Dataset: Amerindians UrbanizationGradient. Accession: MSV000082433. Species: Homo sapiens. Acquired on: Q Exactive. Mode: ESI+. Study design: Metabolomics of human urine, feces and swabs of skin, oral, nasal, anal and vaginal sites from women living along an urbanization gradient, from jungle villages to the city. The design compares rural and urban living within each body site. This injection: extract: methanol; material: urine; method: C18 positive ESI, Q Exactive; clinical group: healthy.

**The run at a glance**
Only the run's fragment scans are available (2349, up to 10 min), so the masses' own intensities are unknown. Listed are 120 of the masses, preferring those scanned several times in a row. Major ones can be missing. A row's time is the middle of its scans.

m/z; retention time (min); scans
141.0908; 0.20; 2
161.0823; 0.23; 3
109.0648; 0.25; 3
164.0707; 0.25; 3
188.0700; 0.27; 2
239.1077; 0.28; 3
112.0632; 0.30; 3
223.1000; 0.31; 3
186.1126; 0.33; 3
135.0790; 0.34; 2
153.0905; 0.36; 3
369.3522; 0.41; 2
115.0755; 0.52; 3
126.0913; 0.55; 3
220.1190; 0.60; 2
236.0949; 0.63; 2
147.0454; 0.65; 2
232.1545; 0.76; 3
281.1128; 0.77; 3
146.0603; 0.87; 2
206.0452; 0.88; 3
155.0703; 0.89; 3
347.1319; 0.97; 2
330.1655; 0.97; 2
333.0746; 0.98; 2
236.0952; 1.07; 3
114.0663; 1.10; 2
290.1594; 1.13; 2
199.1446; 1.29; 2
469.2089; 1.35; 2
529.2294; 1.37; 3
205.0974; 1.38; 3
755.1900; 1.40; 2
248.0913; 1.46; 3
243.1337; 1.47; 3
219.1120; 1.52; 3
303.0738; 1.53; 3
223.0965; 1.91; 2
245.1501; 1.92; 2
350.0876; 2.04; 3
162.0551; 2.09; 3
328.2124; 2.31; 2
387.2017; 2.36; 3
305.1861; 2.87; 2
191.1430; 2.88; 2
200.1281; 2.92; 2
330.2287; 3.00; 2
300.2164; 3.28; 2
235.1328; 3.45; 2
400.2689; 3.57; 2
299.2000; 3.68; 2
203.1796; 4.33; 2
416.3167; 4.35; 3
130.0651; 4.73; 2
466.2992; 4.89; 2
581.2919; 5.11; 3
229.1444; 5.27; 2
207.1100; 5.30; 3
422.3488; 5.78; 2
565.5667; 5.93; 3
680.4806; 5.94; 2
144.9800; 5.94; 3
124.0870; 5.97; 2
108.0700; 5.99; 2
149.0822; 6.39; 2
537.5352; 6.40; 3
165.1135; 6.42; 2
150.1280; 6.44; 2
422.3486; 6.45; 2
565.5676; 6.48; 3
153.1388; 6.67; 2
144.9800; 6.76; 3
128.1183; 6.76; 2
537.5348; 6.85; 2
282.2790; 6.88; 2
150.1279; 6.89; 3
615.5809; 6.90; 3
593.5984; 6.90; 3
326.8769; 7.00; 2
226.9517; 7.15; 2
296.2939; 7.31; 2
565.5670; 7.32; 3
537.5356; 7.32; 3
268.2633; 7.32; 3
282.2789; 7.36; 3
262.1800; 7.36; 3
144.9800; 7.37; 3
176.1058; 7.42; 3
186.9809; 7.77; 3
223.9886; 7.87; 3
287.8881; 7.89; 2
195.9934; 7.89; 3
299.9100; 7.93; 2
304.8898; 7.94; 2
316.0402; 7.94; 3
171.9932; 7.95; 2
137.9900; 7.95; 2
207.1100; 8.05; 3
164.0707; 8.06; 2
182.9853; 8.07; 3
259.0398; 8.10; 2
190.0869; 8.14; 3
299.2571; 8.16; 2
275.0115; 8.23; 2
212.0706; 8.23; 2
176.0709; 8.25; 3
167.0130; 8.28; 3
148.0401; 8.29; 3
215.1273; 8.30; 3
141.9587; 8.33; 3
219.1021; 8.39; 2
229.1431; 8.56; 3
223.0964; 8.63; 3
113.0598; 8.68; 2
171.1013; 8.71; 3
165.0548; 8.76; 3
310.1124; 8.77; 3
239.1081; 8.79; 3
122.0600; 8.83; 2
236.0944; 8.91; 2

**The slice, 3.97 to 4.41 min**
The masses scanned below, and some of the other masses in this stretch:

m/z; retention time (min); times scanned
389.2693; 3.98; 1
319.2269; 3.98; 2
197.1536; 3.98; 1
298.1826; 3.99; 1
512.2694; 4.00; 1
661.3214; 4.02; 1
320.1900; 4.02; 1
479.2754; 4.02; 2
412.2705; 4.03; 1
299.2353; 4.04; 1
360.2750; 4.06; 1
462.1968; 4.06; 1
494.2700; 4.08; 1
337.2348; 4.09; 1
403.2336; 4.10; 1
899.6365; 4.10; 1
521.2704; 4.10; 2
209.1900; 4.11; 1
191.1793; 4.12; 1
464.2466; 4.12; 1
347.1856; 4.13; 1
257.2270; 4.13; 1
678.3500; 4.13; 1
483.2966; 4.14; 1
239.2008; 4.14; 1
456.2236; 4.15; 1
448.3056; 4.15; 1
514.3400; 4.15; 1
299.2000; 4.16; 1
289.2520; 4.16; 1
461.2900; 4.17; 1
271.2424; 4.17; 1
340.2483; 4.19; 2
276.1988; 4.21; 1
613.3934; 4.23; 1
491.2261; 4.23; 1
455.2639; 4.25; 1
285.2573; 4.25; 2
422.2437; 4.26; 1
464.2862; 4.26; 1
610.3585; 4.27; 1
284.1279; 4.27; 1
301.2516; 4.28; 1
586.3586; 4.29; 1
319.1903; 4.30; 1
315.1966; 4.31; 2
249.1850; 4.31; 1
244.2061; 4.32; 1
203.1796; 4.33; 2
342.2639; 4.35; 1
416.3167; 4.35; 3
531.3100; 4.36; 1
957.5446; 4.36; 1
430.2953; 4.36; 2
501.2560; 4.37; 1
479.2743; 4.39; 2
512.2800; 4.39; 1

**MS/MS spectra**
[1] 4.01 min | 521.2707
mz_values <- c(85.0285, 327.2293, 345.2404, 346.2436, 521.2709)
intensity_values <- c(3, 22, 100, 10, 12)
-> C26H42NaO9+; most likely C26H42O9 as [M+Na]+. No structure assigned.
Annotated peaks: m/z 521.2709 precursor; m/z 345.2404 C20H34NaO3+; m/z 327.2293 C20H32NaO2+

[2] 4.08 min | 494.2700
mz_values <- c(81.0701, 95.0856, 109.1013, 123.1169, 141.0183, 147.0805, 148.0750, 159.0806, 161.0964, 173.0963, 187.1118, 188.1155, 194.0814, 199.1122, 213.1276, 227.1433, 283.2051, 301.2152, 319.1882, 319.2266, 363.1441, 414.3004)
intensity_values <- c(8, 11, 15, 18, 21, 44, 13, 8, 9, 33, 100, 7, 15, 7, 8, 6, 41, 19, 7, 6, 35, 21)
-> Small ions: 123.1169 C9H15+, 109.1013 C8H13+, 95.0856 C7H11+, 81.0701 C6H9+. Tentative formulas, best first: C21H40N3O10+, score 0.21. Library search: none.

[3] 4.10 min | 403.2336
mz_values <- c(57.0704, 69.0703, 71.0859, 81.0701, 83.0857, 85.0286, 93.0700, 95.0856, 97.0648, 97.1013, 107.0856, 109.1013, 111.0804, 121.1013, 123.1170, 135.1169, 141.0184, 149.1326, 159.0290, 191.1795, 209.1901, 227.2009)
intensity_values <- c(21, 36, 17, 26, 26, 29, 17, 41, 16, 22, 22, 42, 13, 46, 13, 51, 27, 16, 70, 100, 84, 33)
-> Ion formula C20H35O8+; adduct and structure open.
Annotated peaks: m/z 227.2009 C14H27O2+; m/z 209.1901 C14H25O+; m/z 191.1795 C14H23+; m/z 159.0290 C6H7O5+; m/z 149.1326 C11H17+; m/z 141.0184 C6H5O4+; m/z 135.1169 C10H15+; m/z 123.1170 C9H15+; m/z 121.1013 C9H13+; m/z 111.0804 C7H11O+; m/z 109.1013 C8H13+; m/z 107.0856 C8H11+; m/z 97.1013 C7H13+; m/z 97.0648 C6H9O+; m/z 95.0856 C7H11+; m/z 93.0700 C7H9+; m/z 85.0286 C4H5O2+; m/z 83.0857 C6H11+; m/z 81.0701 C6H9+; m/z 71.0859 C5H11+; m/z 69.0703 C5H9+; m/z 57.0704 C4H9+

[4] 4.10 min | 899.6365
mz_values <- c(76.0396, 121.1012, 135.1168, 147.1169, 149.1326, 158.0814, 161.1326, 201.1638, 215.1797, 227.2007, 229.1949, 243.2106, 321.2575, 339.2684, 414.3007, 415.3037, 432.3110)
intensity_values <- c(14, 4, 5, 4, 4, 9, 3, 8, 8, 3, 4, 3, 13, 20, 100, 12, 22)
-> Ion formula C52H87N2O10+; adduct and structure open. Likely class: Steroids and steroid derivatives.
Annotated peaks: m/z 432.3110 C26H42NO4+; m/z 414.3007 C26H40NO3+; m/z 339.2684 C24H35O+; m/z 321.2575 C24H33+; m/z 215.1797 C16H23+; m/z 201.1638 C15H21+; m/z 158.0814 C7H12NO3+; m/z 149.1326 C11H17+; m/z 147.1169 C11H15+; m/z 135.1168 C10H15+; m/z 76.0396 C2H6NO2+

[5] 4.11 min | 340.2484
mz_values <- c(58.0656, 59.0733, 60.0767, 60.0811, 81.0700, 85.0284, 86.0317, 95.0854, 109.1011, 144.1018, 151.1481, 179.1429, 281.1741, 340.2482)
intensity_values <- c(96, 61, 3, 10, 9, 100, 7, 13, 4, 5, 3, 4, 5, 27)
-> Level 3: CAR 12:2 | C19H33NO4 | [M+H]+.
Annotated peaks: m/z 340.2482 precursor; m/z 281.1741 C16H25O4+ (loss of C3H9N); m/z 179.1429 C12H19O+; m/z 144.1018 C7H14NO2+; m/z 109.1011 C8H13+; m/z 95.0854 C7H11+; m/z 85.0284 C4H5O2+; m/z 81.0700 C6H9+; m/z 60.0811 C3H10N+; m/z 58.0656 C3H8N+

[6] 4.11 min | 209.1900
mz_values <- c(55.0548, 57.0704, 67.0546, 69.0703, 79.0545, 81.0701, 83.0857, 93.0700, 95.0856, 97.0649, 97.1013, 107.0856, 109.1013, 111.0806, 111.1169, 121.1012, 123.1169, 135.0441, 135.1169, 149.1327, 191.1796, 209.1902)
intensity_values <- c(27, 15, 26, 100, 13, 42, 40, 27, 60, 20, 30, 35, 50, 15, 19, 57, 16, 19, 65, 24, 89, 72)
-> Ion formula C14H25O+; adduct and structure open. Likely class: Fatty Acyls.
Annotated peaks: m/z 209.1902 precursor; m/z 191.1796 C14H23+ (loss of H2O); m/z 149.1327 C11H17+ (loss of C3H8O); m/z 135.1169 C10H15+ (loss of C4H10O); m/z 123.1169 C9H15+ (loss of C5H10O); m/z 121.1012 C9H13+ (loss of C5H12O); m/z 111.1169 C8H15+ (loss of C6H10O); m/z 111.0806 C7H11O+ (loss of C7H14); m/z 109.1013 C8H13+; m/z 107.0856 C8H11+; m/z 97.1013 C7H13+; m/z 97.0649 C6H9O+; m/z 95.0856 C7H11+; m/z 93.0700 C7H9+; m/z 83.0857 C6H11+; m/z 81.0701 C6H9+; m/z 79.0545 C6H7+; m/z 69.0703 C5H9+; m/z 67.0546 C5H7+; m/z 57.0704 C4H9+; m/z 55.0548 C4H7+

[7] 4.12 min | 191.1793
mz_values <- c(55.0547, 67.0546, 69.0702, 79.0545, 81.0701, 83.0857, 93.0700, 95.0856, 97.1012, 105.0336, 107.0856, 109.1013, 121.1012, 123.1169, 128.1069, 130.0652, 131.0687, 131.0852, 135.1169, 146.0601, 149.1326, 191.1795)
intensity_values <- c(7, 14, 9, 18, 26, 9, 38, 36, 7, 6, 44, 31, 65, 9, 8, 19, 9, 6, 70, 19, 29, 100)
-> Ion formula C14H23+; adduct and structure open.
Annotated peaks: m/z 191.1795 precursor; m/z 149.1326 C11H17+ (loss of C3H6); m/z 135.1169 C10H15+ (loss of C4H8); m/z 123.1169 C9H15+ (loss of C5H8); m/z 121.1012 C9H13+ (loss of C5H10); m/z 109.1013 C8H13+ (loss of C6H10); m/z 107.0856 C8H11+ (loss of C6H12); m/z 97.1012 C7H13+ (loss of C7H10); m/z 95.0856 C7H11+ (loss of C7H12); m/z 93.0700 C7H9+ (loss of C7H14); m/z 83.0857 C6H11+; m/z 81.0701 C6H9+; m/z 79.0545 C6H7+; m/z 69.0702 C5H9+; m/z 67.0546 C5H7+; m/z 55.0547 C4H7+

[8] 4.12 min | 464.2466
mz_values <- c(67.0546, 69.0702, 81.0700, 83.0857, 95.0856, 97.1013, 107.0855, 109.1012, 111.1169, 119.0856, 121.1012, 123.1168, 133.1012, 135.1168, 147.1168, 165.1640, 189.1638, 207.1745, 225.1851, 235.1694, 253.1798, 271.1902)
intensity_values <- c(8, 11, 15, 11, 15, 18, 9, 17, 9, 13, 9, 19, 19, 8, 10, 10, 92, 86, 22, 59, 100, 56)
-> C21H38NO10+; most likely C21H34O10 as [M+NH4]+. No structure assigned.
Annotated peaks: m/z 271.1902 C15H27O4+; m/z 253.1798 C15H25O3+; m/z 235.1694 C15H23O2+; m/z 225.1851 C14H25O2+; m/z 207.1745 C14H23O+; m/z 189.1638 C14H21+; m/z 165.1640 C12H21+; m/z 147.1168 C11H15+; m/z 135.1168 C10H15+; m/z 133.1012 C10H13+; m/z 123.1168 C9H15+; m/z 121.1012 C9H13+; m/z 119.0856 C9H11+; m/z 111.1169 C8H15+; m/z 109.1012 C8H13+; m/z 107.0855 C8H11+; m/z 97.1013 C7H13+; m/z 95.0856 C7H11+; m/z 83.0857 C6H11+; m/z 81.0700 C6H9+; m/z 69.0702 C5H9+; m/z 67.0546 C5H7+

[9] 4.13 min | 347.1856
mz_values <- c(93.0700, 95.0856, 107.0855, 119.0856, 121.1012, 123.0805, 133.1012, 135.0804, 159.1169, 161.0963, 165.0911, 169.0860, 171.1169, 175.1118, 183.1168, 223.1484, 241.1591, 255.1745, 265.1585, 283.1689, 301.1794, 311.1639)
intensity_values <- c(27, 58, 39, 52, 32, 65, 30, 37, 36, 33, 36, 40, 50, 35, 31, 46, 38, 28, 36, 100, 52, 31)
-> Ion formula C20H27O5+; adduct and structure open.
Annotated peaks: m/z 311.1639 C20H23O3+ (loss of 2 H2O); m/z 301.1794 C19H25O3+ (loss of CH2O2); m/z 283.1689 C19H23O2+ (loss of CH2O2 + H2O); m/z 265.1585 C19H21O+; m/z 255.1745 C18H23O+ (loss of C2H4O4); m/z 241.1591 C17H21O+; m/z 223.1484 C17H19+; m/z 183.1168 C14H15+; m/z 175.1118 C12H15O+; m/z 171.1169 C13H15+; m/z 169.0860 C9H13O3+; m/z 165.0911 C10H13O2+; m/z 161.0963 C11H13O+; m/z 159.1169 C12H15+; m/z 135.0804 C9H11O+; m/z 133.1012 C10H13+; m/z 123.0805 C8H11O+; m/z 121.1012 C9H13+; m/z 119.0856 C9H11+; m/z 107.0855 C8H11+; m/z 95.0856 C7H11+; m/z 93.0700 C7H9+

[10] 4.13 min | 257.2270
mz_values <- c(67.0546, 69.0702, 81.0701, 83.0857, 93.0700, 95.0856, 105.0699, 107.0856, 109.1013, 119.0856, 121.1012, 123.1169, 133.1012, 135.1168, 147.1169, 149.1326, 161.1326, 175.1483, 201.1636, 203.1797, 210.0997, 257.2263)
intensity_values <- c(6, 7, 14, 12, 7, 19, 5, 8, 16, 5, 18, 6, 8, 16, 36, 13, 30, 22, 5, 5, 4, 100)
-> Ion formula C19H29+; adduct and structure open. Likely class: Steroids and steroid derivatives.
Candidates, with the chance of each: Androstane-3,17-diol, CC12CCC3C(CCC4CC(O)CCC43C)C1CCC2O as [M+H-2H2O]+, p=10%; CC12CCCC1C1CC=C3CC(O)CCC3(C)C1CC2 as [M+H-H2O]+, p=9%; CC12CCCC=C1CCC1C2CCC2(C)C(O)CCC12 as [M+H-H2O]+, p=9%; not listed, p=72%
Annotated peaks: m/z 257.2263 precursor; m/z 203.1797 C15H23+ (loss of C4H6); m/z 201.1636 C15H21+ (loss of C4H8); m/z 175.1483 C13H19+ (loss of C6H10); m/z 161.1326 C12H17+ (loss of C7H12); m/z 149.1326 C11H17+; m/z 147.1169 C11H15+; m/z 135.1168 C10H15+; m/z 133.1012 C10H13+; m/z 123.1169 C9H15+; m/z 121.1012 C9H13+; m/z 119.0856 C9H11+; m/z 109.1013 C8H13+; m/z 107.0856 C8H11+; m/z 105.0699 C8H9+; m/z 95.0856 C7H11+; m/z 93.0700 C7H9+; m/z 83.0857 C6H11+; m/z 81.0701 C6H9+; m/z 69.0702 C5H9+; m/z 67.0546 C5H7+

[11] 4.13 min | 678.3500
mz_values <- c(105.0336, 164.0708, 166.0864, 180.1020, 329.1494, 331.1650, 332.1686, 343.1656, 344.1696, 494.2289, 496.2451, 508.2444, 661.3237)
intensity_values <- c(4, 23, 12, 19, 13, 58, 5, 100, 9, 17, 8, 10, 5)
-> Ion formula C36H48N5O8+; adduct and structure open. Likely class: Tetrapyrroles and derivatives.
Annotated peaks: m/z 661.3237 C36H45N4O8+ (loss of NH3); m/z 508.2444 C28H34N3O6+; m/z 496.2451 C27H34N3O6+; m/z 494.2289 C27H32N3O6+; m/z 343.1656 C19H23N2O4+; m/z 331.1650 C18H23N2O4+; m/z 329.1494 C18H21N2O4+; m/z 180.1020 C10H14NO2+; m/z 166.0864 C9H12NO2+; m/z 164.0708 C9H10NO2+; m/z 105.0336 C7H5O+

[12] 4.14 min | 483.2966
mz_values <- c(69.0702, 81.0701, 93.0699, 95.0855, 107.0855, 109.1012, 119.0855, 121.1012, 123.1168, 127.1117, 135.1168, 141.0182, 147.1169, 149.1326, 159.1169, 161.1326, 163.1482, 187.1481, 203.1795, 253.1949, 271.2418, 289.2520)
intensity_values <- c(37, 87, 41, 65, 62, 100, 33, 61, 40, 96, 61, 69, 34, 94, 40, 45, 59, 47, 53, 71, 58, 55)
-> Small ions: 163.1482 C12H19+, 161.1326 C12H17+, 159.1169 C12H15+, 149.1326 C11H17+, 147.1169 C11H15+, 135.1168 C10H15+, 127.1117 C8H15O+, 123.1168 C9H15+, 121.1012 C9H13+, 119.0855 C9H11+, 109.1012 C8H13+, 107.0855 C8H11+, 95.0855 C7H11+, 93.0699 C7H9+, 81.0701 C6H9+, 69.0702 C5H9+. Tentative formulas, best first: C26H43O8+, score 0.35. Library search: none.

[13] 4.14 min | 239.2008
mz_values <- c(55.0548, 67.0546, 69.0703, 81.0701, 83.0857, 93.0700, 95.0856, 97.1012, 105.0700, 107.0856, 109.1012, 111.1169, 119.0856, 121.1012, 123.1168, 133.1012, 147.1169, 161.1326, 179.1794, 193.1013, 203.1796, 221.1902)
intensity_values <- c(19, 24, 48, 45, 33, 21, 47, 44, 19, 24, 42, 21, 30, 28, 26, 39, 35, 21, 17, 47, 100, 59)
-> Ion formula C15H27O2+; adduct and structure open.
Annotated peaks: m/z 221.1902 C15H25O+ (loss of H2O); m/z 203.1796 C15H23+ (loss of 2 H2O); m/z 179.1794 C13H23+ (loss of C2H4O2); m/z 161.1326 C12H17+; m/z 123.1168 C9H15+; m/z 121.1012 C9H13+; m/z 119.0856 C9H11+; m/z 111.1169 C8H15+; m/z 109.1012 C8H13+; m/z 107.0856 C8H11+; m/z 105.0700 C8H9+; m/z 97.1012 C7H13+; m/z 95.0856 C7H11+; m/z 93.0700 C7H9+; m/z 83.0857 C6H11+; m/z 81.0701 C6H9+; m/z 69.0703 C5H9+; m/z 67.0546 C5H7+; m/z 55.0548 C4H7+

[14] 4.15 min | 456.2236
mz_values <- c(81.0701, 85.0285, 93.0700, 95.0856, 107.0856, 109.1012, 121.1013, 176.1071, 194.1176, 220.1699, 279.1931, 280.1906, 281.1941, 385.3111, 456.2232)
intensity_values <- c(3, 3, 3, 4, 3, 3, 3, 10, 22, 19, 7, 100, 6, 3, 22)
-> Tentative composition C22H34NO9+.
Annotated peaks: m/z 456.2232 precursor; m/z 280.1906 C16H26NO3+; m/z 220.1699 C14H22NO+; m/z 194.1176 C11H16NO2+; m/z 176.1071 C11H14NO+

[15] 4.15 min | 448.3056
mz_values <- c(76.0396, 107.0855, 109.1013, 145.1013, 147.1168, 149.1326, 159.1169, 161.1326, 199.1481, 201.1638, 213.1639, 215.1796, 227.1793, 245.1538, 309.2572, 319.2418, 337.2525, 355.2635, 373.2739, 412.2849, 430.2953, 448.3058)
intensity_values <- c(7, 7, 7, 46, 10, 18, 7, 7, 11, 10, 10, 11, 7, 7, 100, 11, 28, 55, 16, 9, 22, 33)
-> Ion formula C26H42NO5+; adduct and structure open. Likely class: Steroids and steroid derivatives.
Annotated peaks: m/z 448.3058 precursor; m/z 430.2953 C26H40NO4+ (loss of H2O); m/z 412.2849 C26H38NO3+ (loss of 2 H2O); m/z 373.2739 C24H37O3+ (loss of C2H5NO2); m/z 355.2635 C24H35O2+ (loss of C2H7NO3); m/z 337.2525 C24H33O+; m/z 319.2418 C24H31+; m/z 309.2572 C23H33+; m/z 245.1538 C16H21O2+; m/z 227.1793 C17H23+; m/z 215.1796 C16H23+; m/z 213.1639 C16H21+; m/z 201.1638 C15H21+; m/z 199.1481 C15H19+; m/z 161.1326 C12H17+; m/z 159.1169 C12H15+; m/z 149.1326 C11H17+; m/z 147.1168 C11H15+; m/z 145.1013 C11H13+; m/z 109.1013 C8H13+; m/z 107.0855 C8H11+; m/z 76.0396 C2H6NO2+

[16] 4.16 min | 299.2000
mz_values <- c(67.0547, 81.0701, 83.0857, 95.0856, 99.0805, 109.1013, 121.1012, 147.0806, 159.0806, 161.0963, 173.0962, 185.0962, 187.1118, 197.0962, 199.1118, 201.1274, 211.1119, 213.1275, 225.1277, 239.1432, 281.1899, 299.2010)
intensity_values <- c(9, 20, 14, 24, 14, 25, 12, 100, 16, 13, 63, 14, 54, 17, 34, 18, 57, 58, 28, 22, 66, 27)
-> Ion formula C20H27O2+; adduct and structure open.
Annotated peaks: m/z 299.2010 precursor; m/z 281.1899 C20H25O+ (loss of H2O); m/z 239.1432 C17H19O+ (loss of C3H8O); m/z 225.1277 C16H17O+ (loss of C4H10O); m/z 213.1275 C15H17O+ (loss of C5H10O); m/z 211.1119 C15H15O+ (loss of C5H12O); m/z 201.1274 C14H17O+ (loss of C6H10O); m/z 199.1118 C14H15O+; m/z 197.0962 C14H13O+; m/z 187.1118 C13H15O+; m/z 185.0962 C13H13O+; m/z 173.0962 C12H13O+; m/z 161.0963 C11H13O+; m/z 159.0806 C11H11O+; m/z 147.0806 C10H11O+; m/z 121.1012 C9H13+; m/z 109.1013 C8H13+; m/z 99.0805 C6H11O+; m/z 95.0856 C7H11+; m/z 83.0857 C6H11+; m/z 81.0701 C6H9+; m/z 67.0547 C5H7+

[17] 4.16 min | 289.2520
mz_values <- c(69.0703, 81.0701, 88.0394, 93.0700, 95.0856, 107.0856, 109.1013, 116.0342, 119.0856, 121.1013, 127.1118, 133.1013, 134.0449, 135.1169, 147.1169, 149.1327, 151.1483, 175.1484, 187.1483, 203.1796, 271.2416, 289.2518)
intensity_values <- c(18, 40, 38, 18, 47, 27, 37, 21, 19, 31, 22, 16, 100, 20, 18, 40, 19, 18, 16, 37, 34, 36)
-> Ion formula C20H33O+; adduct and structure open.
Annotated peaks: m/z 289.2518 precursor; m/z 271.2416 C20H31+ (loss of H2O); m/z 203.1796 C15H23+ (loss of C5H10O); m/z 187.1483 C14H19+; m/z 175.1484 C13H19+; m/z 151.1483 C11H19+; m/z 149.1327 C11H17+; m/z 147.1169 C11H15+; m/z 135.1169 C10H15+; m/z 133.1013 C10H13+; m/z 127.1118 C8H15O+; m/z 121.1013 C9H13+; m/z 119.0856 C9H11+; m/z 109.1013 C8H13+; m/z 107.0856 C8H11+; m/z 95.0856 C7H11+; m/z 93.0700 C7H9+; m/z 81.0701 C6H9+; m/z 69.0703 C5H9+

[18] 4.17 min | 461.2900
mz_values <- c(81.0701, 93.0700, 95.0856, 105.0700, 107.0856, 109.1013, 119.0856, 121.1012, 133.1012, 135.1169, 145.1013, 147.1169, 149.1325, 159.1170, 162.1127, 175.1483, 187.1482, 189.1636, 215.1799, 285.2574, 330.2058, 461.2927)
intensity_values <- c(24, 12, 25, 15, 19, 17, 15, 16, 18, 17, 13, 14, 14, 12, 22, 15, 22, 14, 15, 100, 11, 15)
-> Ion formula C27H41O6+; adduct and structure open. Likely class: Steroids and steroid derivatives.
Candidates for C27H44O8 [M+H-2H2O]+, with the chance of each: Pregnanediol glucuronide, CC(O)C1CCC2C3CCC4CC(OC5OC(C(=O)O)C(O)C(O)C5O)CCC4(C)C3CCC12C, p=27%; not listed, p=73%
Annotated peaks: m/z 461.2927 precursor; m/z 285.2574 C21H33+; m/z 215.1799 C16H23+; m/z 189.1636 C14H21+; m/z 187.1482 C14H19+; m/z 175.1483 C13H19+; m/z 159.1170 C12H15+; m/z 149.1325 C11H17+; m/z 147.1169 C11H15+; m/z 145.1013 C11H13+; m/z 135.1169 C10H15+; m/z 133.1012 C10H13+; m/z 121.1012 C9H13+; m/z 119.0856 C9H11+; m/z 109.1013 C8H13+; m/z 107.0856 C8H11+; m/z 105.0700 C8H9+; m/z 95.0856 C7H11+; m/z 93.0700 C7H9+; m/z 81.0701 C6H9+

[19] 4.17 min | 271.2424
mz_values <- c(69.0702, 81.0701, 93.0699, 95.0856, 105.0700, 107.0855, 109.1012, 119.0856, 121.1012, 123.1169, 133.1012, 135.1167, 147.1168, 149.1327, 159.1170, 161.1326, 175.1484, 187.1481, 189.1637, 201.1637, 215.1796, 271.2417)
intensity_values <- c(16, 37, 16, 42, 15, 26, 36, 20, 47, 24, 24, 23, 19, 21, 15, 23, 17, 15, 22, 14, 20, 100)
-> Ion formula C20H31+; adduct and structure open.
Annotated peaks: m/z 271.2417 precursor; m/z 215.1796 C16H23+ (loss of C4H8); m/z 201.1637 C15H21+ (loss of C5H10); m/z 189.1637 C14H21+ (loss of C6H10); m/z 187.1481 C14H19+ (loss of C6H12); m/z 175.1484 C13H19+ (loss of C7H12); m/z 161.1326 C12H17+; m/z 159.1170 C12H15+; m/z 149.1327 C11H17+; m/z 147.1168 C11H15+; m/z 135.1167 C10H15+; m/z 133.1012 C10H13+; m/z 123.1169 C9H15+; m/z 121.1012 C9H13+; m/z 119.0856 C9H11+; m/z 109.1012 C8H13+; m/z 107.0855 C8H11+; m/z 105.0700 C8H9+; m/z 95.0856 C7H11+; m/z 93.0699 C7H9+; m/z 81.0701 C6H9+; m/z 69.0702 C5H9+

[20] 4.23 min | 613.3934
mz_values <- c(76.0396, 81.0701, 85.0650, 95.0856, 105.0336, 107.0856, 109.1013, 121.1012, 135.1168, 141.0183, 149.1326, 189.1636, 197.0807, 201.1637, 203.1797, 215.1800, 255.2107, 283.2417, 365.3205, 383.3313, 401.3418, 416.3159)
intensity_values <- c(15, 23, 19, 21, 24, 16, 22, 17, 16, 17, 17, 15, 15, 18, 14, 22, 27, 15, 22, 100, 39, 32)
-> C33H57O10+; most likely C33H56O10 as [M+H]+. No structure assigned. Likely class: Steroids and steroid derivatives.
Annotated peaks: m/z 401.3418 C27H45O2+; m/z 383.3313 C27H43O+; m/z 283.2417 C21H31+; m/z 255.2107 C19H27+; m/z 215.1800 C16H23+; m/z 203.1797 C15H23+; m/z 201.1637 C15H21+; m/z 197.0807 C10H13O4+; m/z 189.1636 C14H21+; m/z 149.1326 C11H17+; m/z 141.0183 C6H5O4+; m/z 135.1168 C10H15+; m/z 121.1012 C9H13+; m/z 109.1013 C8H13+; m/z 107.0856 C8H11+; m/z 105.0336 C7H5O+; m/z 95.0856 C7H11+; m/z 85.0650 C5H9O+; m/z 81.0701 C6H9+

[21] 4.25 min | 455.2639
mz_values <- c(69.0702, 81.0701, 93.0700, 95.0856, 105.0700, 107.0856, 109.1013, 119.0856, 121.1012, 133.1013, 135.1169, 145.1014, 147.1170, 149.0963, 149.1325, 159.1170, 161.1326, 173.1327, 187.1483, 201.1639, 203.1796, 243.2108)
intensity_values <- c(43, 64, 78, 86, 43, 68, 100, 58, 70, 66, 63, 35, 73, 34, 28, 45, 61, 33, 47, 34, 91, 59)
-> Ion formula C24H39O8+; adduct and structure open.
Annotated peaks: m/z 243.2108 C18H27+; m/z 203.1796 C15H23+; m/z 201.1639 C15H21+; m/z 187.1483 C14H19+; m/z 173.1327 C13H17+; m/z 161.1326 C12H17+; m/z 159.1170 C12H15+; m/z 149.1325 C11H17+; m/z 149.0963 C10H13O+; m/z 147.1170 C11H15+; m/z 145.1014 C11H13+; m/z 135.1169 C10H15+; m/z 133.1013 C10H13+; m/z 121.1012 C9H13+; m/z 119.0856 C9H11+; m/z 109.1013 C8H13+; m/z 107.0856 C8H11+; m/z 105.0700 C8H9+; m/z 95.0856 C7H11+; m/z 93.0700 C7H9+; m/z 81.0701 C6H9+; m/z 69.0702 C5H9+

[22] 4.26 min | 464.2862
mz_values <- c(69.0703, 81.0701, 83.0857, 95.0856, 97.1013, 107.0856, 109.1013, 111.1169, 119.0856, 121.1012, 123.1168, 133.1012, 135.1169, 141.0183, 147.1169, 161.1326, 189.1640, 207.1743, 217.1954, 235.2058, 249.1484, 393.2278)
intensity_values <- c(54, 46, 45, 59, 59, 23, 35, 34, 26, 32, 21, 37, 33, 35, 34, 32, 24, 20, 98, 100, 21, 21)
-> C22H42NO9+; most likely C22H38O9 as [M+NH4]+. No structure assigned.
Annotated peaks: m/z 393.2278 C22H33O6+; m/z 249.1484 C15H21O3+; m/z 235.2058 C16H27O+; m/z 217.1954 C16H25+; m/z 207.1743 C14H23O+; m/z 189.1640 C14H21+; m/z 161.1326 C12H17+; m/z 147.1169 C11H15+; m/z 141.0183 C6H5O4+; m/z 135.1169 C10H15+; m/z 133.1012 C10H13+; m/z 123.1168 C9H15+; m/z 121.1012 C9H13+; m/z 119.0856 C9H11+; m/z 111.1169 C8H15+; m/z 109.1013 C8H13+; m/z 107.0856 C8H11+; m/z 97.1013 C7H13+; m/z 95.0856 C7H11+; m/z 83.0857 C6H11+; m/z 81.0701 C6H9+; m/z 69.0703 C5H9+

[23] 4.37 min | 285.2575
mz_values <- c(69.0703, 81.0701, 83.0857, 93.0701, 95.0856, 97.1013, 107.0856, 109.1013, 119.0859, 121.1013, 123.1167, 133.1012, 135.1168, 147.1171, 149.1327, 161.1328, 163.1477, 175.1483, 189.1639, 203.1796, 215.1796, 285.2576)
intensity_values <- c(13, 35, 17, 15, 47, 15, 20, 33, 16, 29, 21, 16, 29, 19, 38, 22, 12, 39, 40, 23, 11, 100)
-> Ion formula C21H33+; adduct and structure open. Likely class: Steroids and steroid derivatives.
Annotated peaks: m/z 285.2576 precursor; m/z 215.1796 C16H23+ (loss of C5H10); m/z 203.1796 C15H23+ (loss of C6H10); m/z 189.1639 C14H21+ (loss of C7H12); m/z 175.1483 C13H19+; m/z 163.1477 C12H19+; m/z 161.1328 C12H17+; m/z 149.1327 C11H17+; m/z 147.1171 C11H15+; m/z 135.1168 C10H15+; m/z 133.1012 C10H13+; m/z 123.1167 C9H15+; m/z 121.1013 C9H13+; m/z 119.0859 C9H11+; m/z 109.1013 C8H13+; m/z 107.0856 C8H11+; m/z 97.1013 C7H13+; m/z 95.0856 C7H11+; m/z 93.0701 C7H9+; m/z 83.0857 C6H11+; m/z 81.0701 C6H9+; m/z 69.0703 C5H9+

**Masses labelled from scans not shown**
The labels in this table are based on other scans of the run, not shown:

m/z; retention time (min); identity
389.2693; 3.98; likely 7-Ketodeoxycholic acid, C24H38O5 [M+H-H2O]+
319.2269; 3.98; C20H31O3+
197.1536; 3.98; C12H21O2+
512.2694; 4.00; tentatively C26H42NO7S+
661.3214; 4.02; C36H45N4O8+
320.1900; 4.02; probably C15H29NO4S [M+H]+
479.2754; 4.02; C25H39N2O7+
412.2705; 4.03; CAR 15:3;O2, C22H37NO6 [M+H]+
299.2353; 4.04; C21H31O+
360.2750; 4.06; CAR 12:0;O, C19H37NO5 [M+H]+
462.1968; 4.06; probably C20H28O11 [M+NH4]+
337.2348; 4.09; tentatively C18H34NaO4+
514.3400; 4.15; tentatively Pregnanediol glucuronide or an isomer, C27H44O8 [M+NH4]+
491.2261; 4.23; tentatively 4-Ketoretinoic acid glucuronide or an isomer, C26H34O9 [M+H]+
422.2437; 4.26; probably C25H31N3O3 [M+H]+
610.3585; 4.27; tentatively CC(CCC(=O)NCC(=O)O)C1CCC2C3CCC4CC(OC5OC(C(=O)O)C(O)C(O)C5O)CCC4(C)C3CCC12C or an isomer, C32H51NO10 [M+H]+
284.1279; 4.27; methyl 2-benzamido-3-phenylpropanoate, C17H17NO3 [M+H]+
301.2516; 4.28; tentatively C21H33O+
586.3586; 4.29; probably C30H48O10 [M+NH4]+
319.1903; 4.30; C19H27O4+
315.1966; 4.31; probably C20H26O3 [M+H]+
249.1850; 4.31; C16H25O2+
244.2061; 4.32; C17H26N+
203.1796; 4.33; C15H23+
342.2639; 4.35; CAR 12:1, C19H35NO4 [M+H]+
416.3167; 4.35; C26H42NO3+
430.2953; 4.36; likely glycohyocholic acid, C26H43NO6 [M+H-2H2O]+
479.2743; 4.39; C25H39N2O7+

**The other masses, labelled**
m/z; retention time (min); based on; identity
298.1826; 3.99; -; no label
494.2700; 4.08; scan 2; no label
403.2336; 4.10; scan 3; C20H35O8+
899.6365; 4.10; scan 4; C52H87N2O10+
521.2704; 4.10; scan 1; probably C26H42O9 [M+Na]+
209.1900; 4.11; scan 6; C14H25O+
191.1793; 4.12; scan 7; C14H23+
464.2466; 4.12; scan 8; probably C21H34O10 [M+NH4]+
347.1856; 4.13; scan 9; C20H27O5+
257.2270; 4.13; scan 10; C19H29+
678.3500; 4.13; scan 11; C36H48N5O8+
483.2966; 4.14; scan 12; no label
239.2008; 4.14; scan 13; C15H27O2+
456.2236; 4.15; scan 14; tentatively C22H34NO9+
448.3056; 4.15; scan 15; C26H42NO5+
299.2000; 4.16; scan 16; C20H27O2+
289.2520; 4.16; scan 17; C20H33O+
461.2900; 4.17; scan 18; C27H41O6+
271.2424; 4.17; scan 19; C20H31+
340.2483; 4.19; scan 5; CAR 12:2, C19H33NO4 [M+H]+
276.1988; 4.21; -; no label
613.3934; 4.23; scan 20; probably C33H56O10 [M+H]+
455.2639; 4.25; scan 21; C24H39O8+
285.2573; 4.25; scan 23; C21H33+
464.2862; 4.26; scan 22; probably C22H38O9 [M+NH4]+
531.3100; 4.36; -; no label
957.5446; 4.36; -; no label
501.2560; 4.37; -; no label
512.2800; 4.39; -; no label